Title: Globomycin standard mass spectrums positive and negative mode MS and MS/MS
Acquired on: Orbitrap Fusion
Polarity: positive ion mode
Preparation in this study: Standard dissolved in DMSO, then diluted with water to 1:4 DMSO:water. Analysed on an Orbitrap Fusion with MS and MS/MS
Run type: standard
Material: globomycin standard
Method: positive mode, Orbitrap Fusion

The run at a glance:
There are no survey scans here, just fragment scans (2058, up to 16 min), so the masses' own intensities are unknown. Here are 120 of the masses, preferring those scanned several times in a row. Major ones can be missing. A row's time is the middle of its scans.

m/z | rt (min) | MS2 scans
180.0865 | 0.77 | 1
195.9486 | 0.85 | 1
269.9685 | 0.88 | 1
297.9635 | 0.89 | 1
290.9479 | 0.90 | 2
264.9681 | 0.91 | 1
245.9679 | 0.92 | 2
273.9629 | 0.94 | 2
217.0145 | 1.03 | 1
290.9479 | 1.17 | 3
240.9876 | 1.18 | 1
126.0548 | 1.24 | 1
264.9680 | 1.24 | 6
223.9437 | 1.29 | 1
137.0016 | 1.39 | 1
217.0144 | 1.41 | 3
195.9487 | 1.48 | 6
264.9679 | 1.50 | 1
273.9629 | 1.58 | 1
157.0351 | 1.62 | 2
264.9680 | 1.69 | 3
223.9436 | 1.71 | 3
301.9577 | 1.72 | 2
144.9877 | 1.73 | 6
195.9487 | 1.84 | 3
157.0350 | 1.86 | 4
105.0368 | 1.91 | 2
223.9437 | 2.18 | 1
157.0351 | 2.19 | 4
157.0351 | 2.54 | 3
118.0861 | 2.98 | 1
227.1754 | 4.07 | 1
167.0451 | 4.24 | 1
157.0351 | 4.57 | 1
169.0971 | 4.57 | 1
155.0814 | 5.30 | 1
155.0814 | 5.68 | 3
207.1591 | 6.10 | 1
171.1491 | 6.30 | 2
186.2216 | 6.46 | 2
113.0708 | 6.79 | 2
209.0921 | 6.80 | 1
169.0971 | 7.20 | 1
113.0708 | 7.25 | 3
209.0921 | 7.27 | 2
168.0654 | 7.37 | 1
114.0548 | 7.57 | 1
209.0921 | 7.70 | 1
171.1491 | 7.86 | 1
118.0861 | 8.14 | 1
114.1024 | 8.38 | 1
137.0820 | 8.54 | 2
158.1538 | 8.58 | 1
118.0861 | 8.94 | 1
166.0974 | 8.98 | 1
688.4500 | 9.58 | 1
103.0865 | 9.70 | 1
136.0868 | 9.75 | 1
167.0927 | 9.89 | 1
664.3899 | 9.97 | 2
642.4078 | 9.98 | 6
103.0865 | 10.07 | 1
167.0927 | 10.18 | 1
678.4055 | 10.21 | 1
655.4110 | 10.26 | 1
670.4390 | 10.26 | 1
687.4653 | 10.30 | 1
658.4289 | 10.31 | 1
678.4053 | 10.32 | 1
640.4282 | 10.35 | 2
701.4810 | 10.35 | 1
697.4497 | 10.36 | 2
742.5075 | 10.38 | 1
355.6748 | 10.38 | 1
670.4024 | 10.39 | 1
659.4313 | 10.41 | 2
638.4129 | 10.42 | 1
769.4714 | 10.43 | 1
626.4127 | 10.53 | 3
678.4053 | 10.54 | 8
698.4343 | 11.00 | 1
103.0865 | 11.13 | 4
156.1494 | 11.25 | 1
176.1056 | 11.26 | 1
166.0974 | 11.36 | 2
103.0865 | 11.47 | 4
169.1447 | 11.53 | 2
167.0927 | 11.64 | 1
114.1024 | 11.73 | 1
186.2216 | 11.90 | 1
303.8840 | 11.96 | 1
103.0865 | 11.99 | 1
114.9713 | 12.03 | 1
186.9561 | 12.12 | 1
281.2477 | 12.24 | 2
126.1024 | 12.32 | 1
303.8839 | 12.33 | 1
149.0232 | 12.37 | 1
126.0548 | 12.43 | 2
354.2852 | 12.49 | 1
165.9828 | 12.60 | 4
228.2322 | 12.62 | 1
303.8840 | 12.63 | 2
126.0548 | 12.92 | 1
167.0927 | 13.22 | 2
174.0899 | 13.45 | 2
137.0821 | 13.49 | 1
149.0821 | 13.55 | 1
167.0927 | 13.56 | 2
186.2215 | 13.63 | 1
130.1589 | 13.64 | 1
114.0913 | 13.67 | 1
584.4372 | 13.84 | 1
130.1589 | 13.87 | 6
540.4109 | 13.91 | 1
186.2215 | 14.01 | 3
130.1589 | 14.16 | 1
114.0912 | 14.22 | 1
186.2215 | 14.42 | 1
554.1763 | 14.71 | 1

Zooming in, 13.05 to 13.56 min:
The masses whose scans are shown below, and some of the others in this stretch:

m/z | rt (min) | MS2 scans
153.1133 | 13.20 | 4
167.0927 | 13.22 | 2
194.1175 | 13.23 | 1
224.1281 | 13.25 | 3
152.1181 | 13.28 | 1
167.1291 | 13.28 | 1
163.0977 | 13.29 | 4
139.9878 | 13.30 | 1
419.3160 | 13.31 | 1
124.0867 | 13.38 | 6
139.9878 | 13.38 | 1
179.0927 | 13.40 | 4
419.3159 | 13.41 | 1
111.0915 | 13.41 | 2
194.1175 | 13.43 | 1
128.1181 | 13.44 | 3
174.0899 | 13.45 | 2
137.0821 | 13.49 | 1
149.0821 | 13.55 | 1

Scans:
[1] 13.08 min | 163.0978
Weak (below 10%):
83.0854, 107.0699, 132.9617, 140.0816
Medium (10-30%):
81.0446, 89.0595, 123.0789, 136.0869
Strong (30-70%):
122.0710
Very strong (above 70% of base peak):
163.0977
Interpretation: Ion formula C8H11N4+; adduct and structure open.
Peak formulas, by exact mass: m/z 81.0446 C4H5N2+ (C4H6N2 lost); m/z 122.0710 C6H8N3+ (C2H3N lost); m/z 123.0789 C6H9N3+•; m/z 136.0869 C7H10N3+ (HCN lost); m/z 163.0977 C8H11N4+ precursor

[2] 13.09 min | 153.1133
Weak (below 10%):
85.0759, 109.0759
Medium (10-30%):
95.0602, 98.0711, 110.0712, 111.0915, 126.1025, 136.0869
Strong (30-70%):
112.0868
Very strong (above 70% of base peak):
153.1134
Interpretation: Ion formula C7H13N4+; adduct and structure open.
Peak formulas, by exact mass: m/z 85.0759 C4H9N2+ (C3H4N2 lost); m/z 95.0602 C5H7N2+ (C2H6N2 lost); m/z 98.0711 C4H8N3+ (C3H5N lost); m/z 109.0759 C6H9N2+ (CH4N2 lost); m/z 110.0712 C5H8N3+ (C2H5N lost); m/z 111.0915 C6H11N2+ (CH2N2 lost); m/z 112.0868 C5H10N3+ (C2H3N lost); m/z 126.1025 C6H12N3+ (HCN lost); m/z 136.0869 C7H10N3+ (NH3 lost); m/z 153.1134 C7H13N4+ precursor

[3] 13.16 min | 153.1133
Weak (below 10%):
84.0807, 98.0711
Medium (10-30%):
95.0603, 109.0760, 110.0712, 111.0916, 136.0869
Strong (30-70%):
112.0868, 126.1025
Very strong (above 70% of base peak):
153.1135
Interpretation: Ion formula C7H13N4+; adduct and structure open.
Peak formulas, by exact mass: m/z 84.0807 C5H10N+ (C2H3N3 lost); m/z 95.0603 C5H7N2+ (C2H6N2 lost); m/z 98.0711 C4H8N3+ (C3H5N lost); m/z 109.0760 C6H9N2+ (CH4N2 lost); m/z 110.0712 C5H8N3+ (C2H5N lost); m/z 111.0916 C6H11N2+ (CH2N2 lost); m/z 112.0868 C5H10N3+ (C2H3N lost); m/z 126.1025 C6H12N3+ (HCN lost); m/z 136.0869 C7H10N3+ (NH3 lost); m/z 153.1135 C7H13N4+ precursor

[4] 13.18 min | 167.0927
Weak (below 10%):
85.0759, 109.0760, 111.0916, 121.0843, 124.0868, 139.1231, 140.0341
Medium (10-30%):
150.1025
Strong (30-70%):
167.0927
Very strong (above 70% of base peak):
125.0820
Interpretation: Ion C7H11N4O+, likely [M+H]+ of C7H10N4O; structure open. Class: Organonitrogen compounds.
Peak formulas, by exact mass: m/z 124.0868 C6H10N3+ (HNCO lost); m/z 125.0820 C5H9N4+ (C2H2O lost); m/z 167.0927 C7H11N4O+ precursor
Candidates for C7H10N4O [M+H]+, with the chance of each: CC(=O)Nc1nc(C)nc(C)n1 (in silico) (0.06); CC(=O)Nc1nnc(C)c(C)n1 (in silico) (0.05); N-[6-(methylamino)pyrimidin-4-yl]acetamide, CNc1cc(NC(C)=O)ncn1 (0.04); something else (0.85)

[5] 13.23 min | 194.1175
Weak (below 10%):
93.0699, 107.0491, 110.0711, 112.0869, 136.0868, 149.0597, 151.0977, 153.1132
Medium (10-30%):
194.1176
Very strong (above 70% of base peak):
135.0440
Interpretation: Ion formula C11H16NO2+; adduct and structure open.
Peak formulas, by exact mass: m/z 93.0699 C7H9+ (C4H7NO2 lost); m/z 107.0491 C7H7O+ (C4H9NO lost); m/z 135.0440 C8H7O2+ (C3H9N lost); m/z 149.0597 C9H9O2+ (C2H7N lost); m/z 194.1176 C11H16NO2+ precursor

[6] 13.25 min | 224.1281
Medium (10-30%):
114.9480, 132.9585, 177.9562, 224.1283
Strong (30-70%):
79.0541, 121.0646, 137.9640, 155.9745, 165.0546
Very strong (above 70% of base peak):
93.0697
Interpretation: Tentative composition C12H18NO3+.
Peak formulas, by exact mass: m/z 79.0541 C6H7+ (C6H11NO3 lost); m/z 93.0697 C7H9+ (C5H9NO3 lost); m/z 121.0646 C8H9O+ (C4H9NO2 lost); m/z 165.0546 C9H9O3+ (C3H9N lost); m/z 224.1283 C12H18NO3+ precursor

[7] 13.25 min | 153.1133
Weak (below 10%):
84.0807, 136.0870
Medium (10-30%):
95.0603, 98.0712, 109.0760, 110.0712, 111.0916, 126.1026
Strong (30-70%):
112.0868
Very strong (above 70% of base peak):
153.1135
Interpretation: Ion formula C7H13N4+; adduct and structure open.
Peak formulas, by exact mass: m/z 84.0807 C5H10N+ (C2H3N3 lost); m/z 95.0603 C5H7N2+ (C2H6N2 lost); m/z 98.0712 C4H8N3+ (C3H5N lost); m/z 109.0760 C6H9N2+ (CH4N2 lost); m/z 110.0712 C5H8N3+ (C2H5N lost); m/z 111.0916 C6H11N2+ (CH2N2 lost); m/z 112.0868 C5H10N3+ (C2H3N lost); m/z 126.1026 C6H12N3+ (HCN lost); m/z 136.0870 C7H10N3+ (NH3 lost); m/z 153.1135 C7H13N4+ precursor

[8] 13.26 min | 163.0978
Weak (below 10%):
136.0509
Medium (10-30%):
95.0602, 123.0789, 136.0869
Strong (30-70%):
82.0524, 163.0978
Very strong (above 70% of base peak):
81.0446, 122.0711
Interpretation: Ion formula C8H11N4+; adduct and structure open.
Peak formulas, by exact mass: m/z 81.0446 C4H5N2+ (C4H6N2 lost); m/z 95.0602 C5H7N2+ (C3H4N2 lost); m/z 122.0711 C6H8N3+ (C2H3N lost); m/z 123.0789 C6H9N3+•; m/z 136.0869 C7H10N3+ (HCN lost); m/z 163.0978 C8H11N4+ precursor

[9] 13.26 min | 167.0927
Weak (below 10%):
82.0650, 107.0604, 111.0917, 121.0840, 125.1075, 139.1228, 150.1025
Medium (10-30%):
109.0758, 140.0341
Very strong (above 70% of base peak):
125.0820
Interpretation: Ion C7H11N4O+, likely [M+H]+ of C7H10N4O; structure open. Class: Organonitrogen compounds.
Peak formulas, by exact mass: m/z 82.0650 C5H8N+ (C2H3N3O lost); m/z 107.0604 C6H7N2+ (CH4N2O lost); m/z 109.0758 C6H9N2+ (CH2N2O lost); m/z 111.0917 C6H11N2+ (CN2O lost); m/z 125.0820 C5H9N4+ (C2H2O lost)
Candidates for C7H10N4O [M+H]+, with the chance of each: CC(=O)Nc1nc(C)nc(C)n1 (in silico) (0.06); CC(=O)Nc1nnc(C)c(C)n1 (in silico) (0.05); N-[6-(methylamino)pyrimidin-4-yl]acetamide, CNc1cc(NC(C)=O)ncn1 (0.04); something else (0.85)

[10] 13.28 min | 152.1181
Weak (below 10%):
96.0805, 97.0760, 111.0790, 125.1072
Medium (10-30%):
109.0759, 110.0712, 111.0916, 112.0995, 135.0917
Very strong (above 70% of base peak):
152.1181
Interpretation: Ion formula C8H14N3+; adduct and structure open.
Peak formulas, by exact mass: m/z 96.0805 C6H10N+ (C2H4N2 lost); m/z 97.0760 C5H9N2+ (C3H5N lost); m/z 109.0759 C6H9N2+ (C2H5N lost); m/z 110.0712 C5H8N3+ (C3H6 lost); m/z 111.0916 C6H11N2+ (C2H3N lost); m/z 125.1072 C7H13N2+ (HCN lost); m/z 135.0917 C8H11N2+ (NH3 lost); m/z 152.1181 C8H14N3+ precursor

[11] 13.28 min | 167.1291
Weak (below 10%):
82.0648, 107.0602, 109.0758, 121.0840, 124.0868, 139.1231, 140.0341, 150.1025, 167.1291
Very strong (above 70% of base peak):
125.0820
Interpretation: Ion formula C8H15N4+; adduct and structure open.
Peak formulas, by exact mass: m/z 109.0758 C6H9N2+ (C2H6N2 lost); m/z 125.0820 C5H9N4+ (C3H6 lost); m/z 150.1025 C8H12N3+ (NH3 lost); m/z 167.1291 C8H15N4+ precursor

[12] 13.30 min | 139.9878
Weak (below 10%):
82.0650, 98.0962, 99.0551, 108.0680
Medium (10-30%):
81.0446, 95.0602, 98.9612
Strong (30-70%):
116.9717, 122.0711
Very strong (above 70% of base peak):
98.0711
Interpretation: Unknown.

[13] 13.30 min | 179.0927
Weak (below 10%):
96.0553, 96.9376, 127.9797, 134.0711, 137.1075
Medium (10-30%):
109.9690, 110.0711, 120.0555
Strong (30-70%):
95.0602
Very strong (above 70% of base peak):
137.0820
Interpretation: Ion C8H11N4O+, likely [M+H]+ of C8H10N4O; structure open.
Peak formulas, by exact mass: m/z 95.0602 C5H7N2+ (C3H4N2O lost); m/z 96.0553 C4H6N3+ (C4H5NO lost); m/z 110.0711 C5H8N3+ (C3H3NO lost); m/z 120.0555 C6H6N3+ (C2H5NO lost); m/z 134.0711 C7H8N3+ (CH3NO lost); m/z 137.0820 C6H9N4+ (C2H2O lost)

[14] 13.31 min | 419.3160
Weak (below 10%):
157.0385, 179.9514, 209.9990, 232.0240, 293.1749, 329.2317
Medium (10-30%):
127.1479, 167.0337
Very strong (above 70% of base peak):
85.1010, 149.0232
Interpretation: Ion C26H43O4+, likely [M+H]+ of C26H42O4; structure open. Class: Benzene and substituted derivatives.
Peak formulas, by exact mass: m/z 85.1010 C6H13+; m/z 127.1479 C9H19+; m/z 149.0232 C8H5O3+; m/z 167.0337 C8H7O4+; m/z 293.1749 C17H25O4+ (C9H18 lost)

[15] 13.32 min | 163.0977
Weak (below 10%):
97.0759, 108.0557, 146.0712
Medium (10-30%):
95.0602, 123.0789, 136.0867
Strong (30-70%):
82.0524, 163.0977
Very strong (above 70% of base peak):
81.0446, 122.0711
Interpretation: Ion formula C8H11N4+; adduct and structure open.
Peak formulas, by exact mass: m/z 81.0446 C4H5N2+ (C4H6N2 lost); m/z 95.0602 C5H7N2+ (C3H4N2 lost); m/z 97.0759 C5H9N2+ (C3H2N2 lost); m/z 108.0557 C5H6N3+ (C3H5N lost); m/z 122.0711 C6H8N3+ (C2H3N lost); m/z 123.0789 C6H9N3+•; m/z 136.0867 C7H10N3+ (HCN lost); m/z 146.0712 C8H8N3+ (NH3 lost); m/z 163.0977 C8H11N4+ precursor

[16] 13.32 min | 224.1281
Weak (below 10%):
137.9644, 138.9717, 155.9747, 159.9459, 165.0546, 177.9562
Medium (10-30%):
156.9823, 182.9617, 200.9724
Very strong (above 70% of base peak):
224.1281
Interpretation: Tentative composition C12H18NO3+. This scan alone may not settle the call.

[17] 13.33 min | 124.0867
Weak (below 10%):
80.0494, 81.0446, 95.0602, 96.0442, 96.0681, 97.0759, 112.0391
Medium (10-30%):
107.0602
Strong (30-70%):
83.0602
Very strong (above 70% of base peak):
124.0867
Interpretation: Ion formula C6H10N3+; adduct and structure open.
Peak formulas, by exact mass: m/z 80.0494 C5H6N+ (CH4N2 lost); m/z 81.0446 C4H5N2+ (C2H5N lost); m/z 83.0602 C4H7N2+ (C2H3N lost); m/z 95.0602 C5H7N2+ (CH3N lost); m/z 97.0759 C5H9N2+ (HCN lost); m/z 107.0602 C6H7N2+ (NH3 lost); m/z 124.0867 C6H10N3+ precursor

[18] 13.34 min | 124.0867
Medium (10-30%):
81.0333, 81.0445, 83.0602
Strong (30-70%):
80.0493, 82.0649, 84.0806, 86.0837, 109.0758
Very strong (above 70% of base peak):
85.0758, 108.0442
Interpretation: Ion formula C6H10N3+; adduct and structure open.
Peak formulas, by exact mass: m/z 80.0493 C5H6N+ (CH4N2 lost); m/z 81.0445 C4H5N2+ (C2H5N lost); m/z 82.0649 C5H8N+ (CH2N2 lost); m/z 83.0602 C4H7N2+ (C2H3N lost); m/z 84.0806 C5H10N+ (CN2 lost); m/z 85.0758 C4H9N2+ (C2HN lost)

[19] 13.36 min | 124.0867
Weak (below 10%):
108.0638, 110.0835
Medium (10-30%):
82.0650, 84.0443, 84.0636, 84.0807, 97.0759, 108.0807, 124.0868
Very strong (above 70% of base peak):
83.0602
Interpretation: Ion formula C6H10N3+; adduct and structure open.
Peak formulas, by exact mass: m/z 82.0650 C5H8N+ (CH2N2 lost); m/z 83.0602 C4H7N2+ (C2H3N lost); m/z 84.0807 C5H10N+ (CN2 lost); m/z 97.0759 C5H9N2+ (HCN lost); m/z 124.0868 C6H10N3+ precursor

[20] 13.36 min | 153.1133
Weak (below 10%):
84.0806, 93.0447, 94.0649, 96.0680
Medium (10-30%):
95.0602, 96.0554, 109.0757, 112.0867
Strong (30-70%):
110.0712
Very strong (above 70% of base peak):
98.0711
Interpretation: Ion C7H13N4+, likely [M+H]+ of C7H12N4; structure open.
Peak formulas, by exact mass: m/z 84.0806 C5H10N+ (C2H3N3 lost); m/z 93.0447 C5H5N2+ (C2H8N2 lost); m/z 94.0649 C6H8N+ (CH5N3 lost); m/z 95.0602 C5H7N2+ (C2H6N2 lost); m/z 96.0554 C4H6N3+ (C3H7N lost); m/z 98.0711 C4H8N3+ (C3H5N lost); m/z 109.0757 C6H9N2+ (CH4N2 lost); m/z 110.0712 C5H8N3+ (C2H5N lost); m/z 112.0867 C5H10N3+ (C2H3N lost)

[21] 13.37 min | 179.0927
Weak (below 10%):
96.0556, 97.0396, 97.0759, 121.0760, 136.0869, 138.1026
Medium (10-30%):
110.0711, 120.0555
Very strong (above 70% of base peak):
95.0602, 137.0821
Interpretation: Ion formula C8H11N4O+; adduct and structure open.
Peak formulas, by exact mass: m/z 95.0602 C5H7N2+ (C3H4N2O lost); m/z 96.0556 C4H6N3+ (C4H5NO lost); m/z 97.0396 C4H5N2O+ (C4H6N2 lost); m/z 97.0759 C5H9N2+ (C3H2N2O lost); m/z 110.0711 C5H8N3+ (C3H3NO lost); m/z 120.0555 C6H6N3+ (C2H5NO lost); m/z 121.0760 C7H9N2+ (CH2N2O lost); m/z 136.0869 C7H10N3+ (HNCO lost); m/z 137.0821 C6H9N4+ (C2H2O lost)

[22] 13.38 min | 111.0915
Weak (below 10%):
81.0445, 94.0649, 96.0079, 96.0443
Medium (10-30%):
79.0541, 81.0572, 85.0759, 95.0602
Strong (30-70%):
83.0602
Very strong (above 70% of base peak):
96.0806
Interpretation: Ion formula C6H11N2+; adduct and structure open.

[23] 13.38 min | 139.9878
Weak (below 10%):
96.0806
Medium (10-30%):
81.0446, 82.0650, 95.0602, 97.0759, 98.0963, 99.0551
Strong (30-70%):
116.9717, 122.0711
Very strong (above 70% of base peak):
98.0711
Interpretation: Unassigned.

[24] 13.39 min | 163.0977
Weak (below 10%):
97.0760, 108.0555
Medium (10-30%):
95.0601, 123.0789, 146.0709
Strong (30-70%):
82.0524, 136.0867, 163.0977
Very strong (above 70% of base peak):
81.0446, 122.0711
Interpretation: Ion formula C8H11N4+; adduct and structure open.
Peak formulas, by exact mass: m/z 81.0446 C4H5N2+ (C4H6N2 lost); m/z 95.0601 C5H7N2+ (C3H4N2 lost); m/z 97.0760 C5H9N2+ (C3H2N2 lost); m/z 108.0555 C5H6N3+ (C3H5N lost); m/z 122.0711 C6H8N3+ (C2H3N lost); m/z 123.0789 C6H9N3+•; m/z 136.0867 C7H10N3+ (HCN lost); m/z 146.0709 C8H8N3+ (NH3 lost); m/z 163.0977 C8H11N4+ precursor

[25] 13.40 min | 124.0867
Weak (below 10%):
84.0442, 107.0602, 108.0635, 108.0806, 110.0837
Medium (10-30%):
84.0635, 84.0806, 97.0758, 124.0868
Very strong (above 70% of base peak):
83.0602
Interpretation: Ion formula C6H10N3+; adduct and structure open.
Peak formulas, by exact mass: m/z 83.0602 C4H7N2+ (C2H3N lost); m/z 84.0806 C5H10N+ (CN2 lost); m/z 97.0758 C5H9N2+ (HCN lost); m/z 107.0602 C6H7N2+ (NH3 lost); m/z 124.0868 C6H10N3+ precursor

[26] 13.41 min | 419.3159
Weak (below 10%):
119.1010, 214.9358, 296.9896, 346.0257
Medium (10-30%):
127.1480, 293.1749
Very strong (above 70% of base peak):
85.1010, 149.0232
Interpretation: [M+H]+ of C26H42O4; probably Diisononyl phthalate, CC(C)CCCCCCOC(=O)c1ccccc1C(=O)OCCCCCCC(C)C or a near isomer. Class: Benzene and substituted derivatives.
Peak formulas, by exact mass: m/z 85.1010 C6H13+; m/z 127.1480 C9H19+; m/z 149.0232 C8H5O3+; m/z 293.1749 C17H25O4+ (C9H18 lost)
Candidates for C26H42O4 [M+H]+, with the chance of each: Diisononyl phthalate, CC(C)CCCCCCOC(=O)c1ccccc1C(=O)OCCCCCCC(C)C (0.36); Bis(3,5,5-trimethylhexyl) phthalate, CC(CCOC(=O)c1ccccc1C(=O)OCCC(C)CC(C)(C)C)CC(C)(C)C (0.08); something else (0.56)

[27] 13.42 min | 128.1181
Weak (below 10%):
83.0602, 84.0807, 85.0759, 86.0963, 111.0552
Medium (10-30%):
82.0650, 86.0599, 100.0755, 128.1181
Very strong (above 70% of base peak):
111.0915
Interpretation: Ion C6H14N3+, likely [M+H]+ of C6H13N3; structure open.
Peak formulas, by exact mass: m/z 82.0650 C5H8N+ (CH6N2 lost); m/z 83.0602 C4H7N2+ (C2H7N lost); m/z 84.0807 C5H10N+ (CH4N2 lost); m/z 85.0759 C4H9N2+ (C2H5N lost); m/z 111.0915 C6H11N2+ (NH3 lost); m/z 128.1181 C6H14N3+ precursor

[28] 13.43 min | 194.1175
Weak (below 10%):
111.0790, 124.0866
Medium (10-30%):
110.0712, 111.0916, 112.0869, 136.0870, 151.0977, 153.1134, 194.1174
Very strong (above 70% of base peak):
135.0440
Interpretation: Ion formula C11H16NO2+; adduct and structure open.
Peak formulas, by exact mass: m/z 135.0440 C8H7O2+ (C3H9N lost); m/z 194.1174 C11H16NO2+ precursor

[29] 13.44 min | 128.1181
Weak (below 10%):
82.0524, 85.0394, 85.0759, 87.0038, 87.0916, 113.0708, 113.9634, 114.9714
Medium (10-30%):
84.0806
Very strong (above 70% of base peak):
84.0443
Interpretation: Tentative composition C6H14N3+. Some main peaks are unassigned, so the spectrum may be mixed.

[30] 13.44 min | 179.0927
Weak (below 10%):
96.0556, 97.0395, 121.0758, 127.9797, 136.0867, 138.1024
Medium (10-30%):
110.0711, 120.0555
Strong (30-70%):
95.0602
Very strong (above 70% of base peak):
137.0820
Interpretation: Ion C8H11N4O+, likely [M+H]+ of C8H10N4O; structure open.
Peak formulas, by exact mass: m/z 95.0602 C5H7N2+ (C3H4N2O lost); m/z 96.0556 C4H6N3+ (C4H5NO lost); m/z 97.0395 C4H5N2O+ (C4H6N2 lost); m/z 110.0711 C5H8N3+ (C3H3NO lost); m/z 120.0555 C6H6N3+ (C2H5NO lost); m/z 121.0758 C7H9N2+ (CH2N2O lost); m/z 136.0867 C7H10N3+ (HNCO lost); m/z 137.0820 C6H9N4+ (C2H2O lost)

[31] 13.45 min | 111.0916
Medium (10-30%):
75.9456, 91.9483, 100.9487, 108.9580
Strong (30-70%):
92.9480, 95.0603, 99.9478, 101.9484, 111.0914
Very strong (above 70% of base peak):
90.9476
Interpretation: Ion formula C6H11N2+; adduct and structure open. This scan alone may not settle the call. Some main peaks are unassigned, so the spectrum may be mixed.

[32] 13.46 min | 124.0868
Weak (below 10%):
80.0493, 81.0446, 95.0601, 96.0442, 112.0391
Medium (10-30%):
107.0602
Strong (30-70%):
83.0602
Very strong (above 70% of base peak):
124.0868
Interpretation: Ion formula C6H10N3+; adduct and structure open.
Peak formulas, by exact mass: m/z 80.0493 C5H6N+ (CH4N2 lost); m/z 81.0446 C4H5N2+ (C2H5N lost); m/z 83.0602 C4H7N2+ (C2H3N lost); m/z 107.0602 C6H7N2+ (NH3 lost); m/z 124.0868 C6H10N3+ precursor

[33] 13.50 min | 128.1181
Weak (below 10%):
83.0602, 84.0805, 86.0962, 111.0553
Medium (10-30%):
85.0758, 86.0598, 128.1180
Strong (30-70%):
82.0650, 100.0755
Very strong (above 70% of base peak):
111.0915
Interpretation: Ion C6H14N3+, likely [M+H]+ of C6H13N3; structure open.
Peak formulas, by exact mass: m/z 82.0650 C5H8N+ (CH6N2 lost); m/z 83.0602 C4H7N2+ (C2H7N lost); m/z 84.0805 C5H10N+ (CH4N2 lost); m/z 85.0758 C4H9N2+ (C2H5N lost); m/z 86.0962 C5H12N+ (CH2N2 lost); m/z 111.0915 C6H11N2+ (NH3 lost); m/z 128.1180 C6H14N3+ precursor

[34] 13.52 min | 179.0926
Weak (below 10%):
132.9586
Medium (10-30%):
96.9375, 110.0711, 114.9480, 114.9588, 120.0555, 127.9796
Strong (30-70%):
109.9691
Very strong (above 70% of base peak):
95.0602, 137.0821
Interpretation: Ion C8H11N4O+, likely [M+H]+ of C8H10N4O; structure open.
Peak formulas, by exact mass: m/z 95.0602 C5H7N2+ (C3H4N2O lost); m/z 110.0711 C5H8N3+ (C3H3NO lost); m/z 120.0555 C6H6N3+ (C2H5NO lost); m/z 137.0821 C6H9N4+ (C2H2O lost)

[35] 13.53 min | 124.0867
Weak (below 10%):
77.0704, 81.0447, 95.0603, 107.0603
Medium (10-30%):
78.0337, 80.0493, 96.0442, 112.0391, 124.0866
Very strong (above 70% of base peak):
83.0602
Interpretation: Ion formula C6H10N3+; adduct and structure open.
Peak formulas, by exact mass: m/z 78.0337 C5H4N+ (CH6N2 lost); m/z 80.0493 C5H6N+ (CH4N2 lost); m/z 81.0447 C4H5N2+ (C2H5N lost); m/z 83.0602 C4H7N2+ (C2H3N lost); m/z 95.0603 C5H7N2+ (CH3N lost); m/z 107.0603 C6H7N2+ (NH3 lost); m/z 124.0866 C6H10N3+ precursor

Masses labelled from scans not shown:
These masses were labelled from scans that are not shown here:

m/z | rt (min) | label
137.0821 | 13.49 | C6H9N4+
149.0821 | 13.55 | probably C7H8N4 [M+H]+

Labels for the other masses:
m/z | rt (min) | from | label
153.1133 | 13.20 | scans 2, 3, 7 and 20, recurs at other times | probably C7H12N4 [M+H]+ (perhaps background, or a peak's tail)
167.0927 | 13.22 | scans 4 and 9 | probably C7H10N4O [M+H]+
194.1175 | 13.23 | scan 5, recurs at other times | C11H16NO2+ (perhaps background, or a peak's tail)
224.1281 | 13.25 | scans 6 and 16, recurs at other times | tentatively C12H18NO3+ (perhaps background, or a peak's tail)
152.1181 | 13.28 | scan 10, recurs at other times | C8H14N3+ (perhaps background, or a peak's tail)
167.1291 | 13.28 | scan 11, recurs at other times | C8H15N4+ (perhaps background, or a peak's tail)
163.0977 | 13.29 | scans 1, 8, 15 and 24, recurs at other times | C8H11N4+ (perhaps background, or a peak's tail)
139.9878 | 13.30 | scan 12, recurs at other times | unknown (perhaps background, or a peak's tail)
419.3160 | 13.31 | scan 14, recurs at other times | probably C26H42O4 [M+H]+ (perhaps background, or a peak's tail)
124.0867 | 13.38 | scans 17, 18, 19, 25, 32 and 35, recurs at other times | C6H10N3+ (perhaps background, or a peak's tail)
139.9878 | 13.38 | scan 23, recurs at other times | unknown (perhaps background, or a peak's tail)
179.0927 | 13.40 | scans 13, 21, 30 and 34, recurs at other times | probably C8H10N4O [M+H]+ (perhaps background, or a peak's tail)
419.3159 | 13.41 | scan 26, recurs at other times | likely Diisononyl phthalate or an isomer, C26H42O4 [M+H]+, usually a lab contaminant (perhaps background, or a peak's tail)
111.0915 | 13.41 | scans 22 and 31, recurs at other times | probably C6H11N2+ (perhaps background, or a peak's tail)
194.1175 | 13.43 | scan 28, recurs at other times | C11H16NO2+ (perhaps background, or a peak's tail)
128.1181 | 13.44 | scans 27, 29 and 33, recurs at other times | probably C6H13N3 [M+H]+ (perhaps background, or a peak's tail)
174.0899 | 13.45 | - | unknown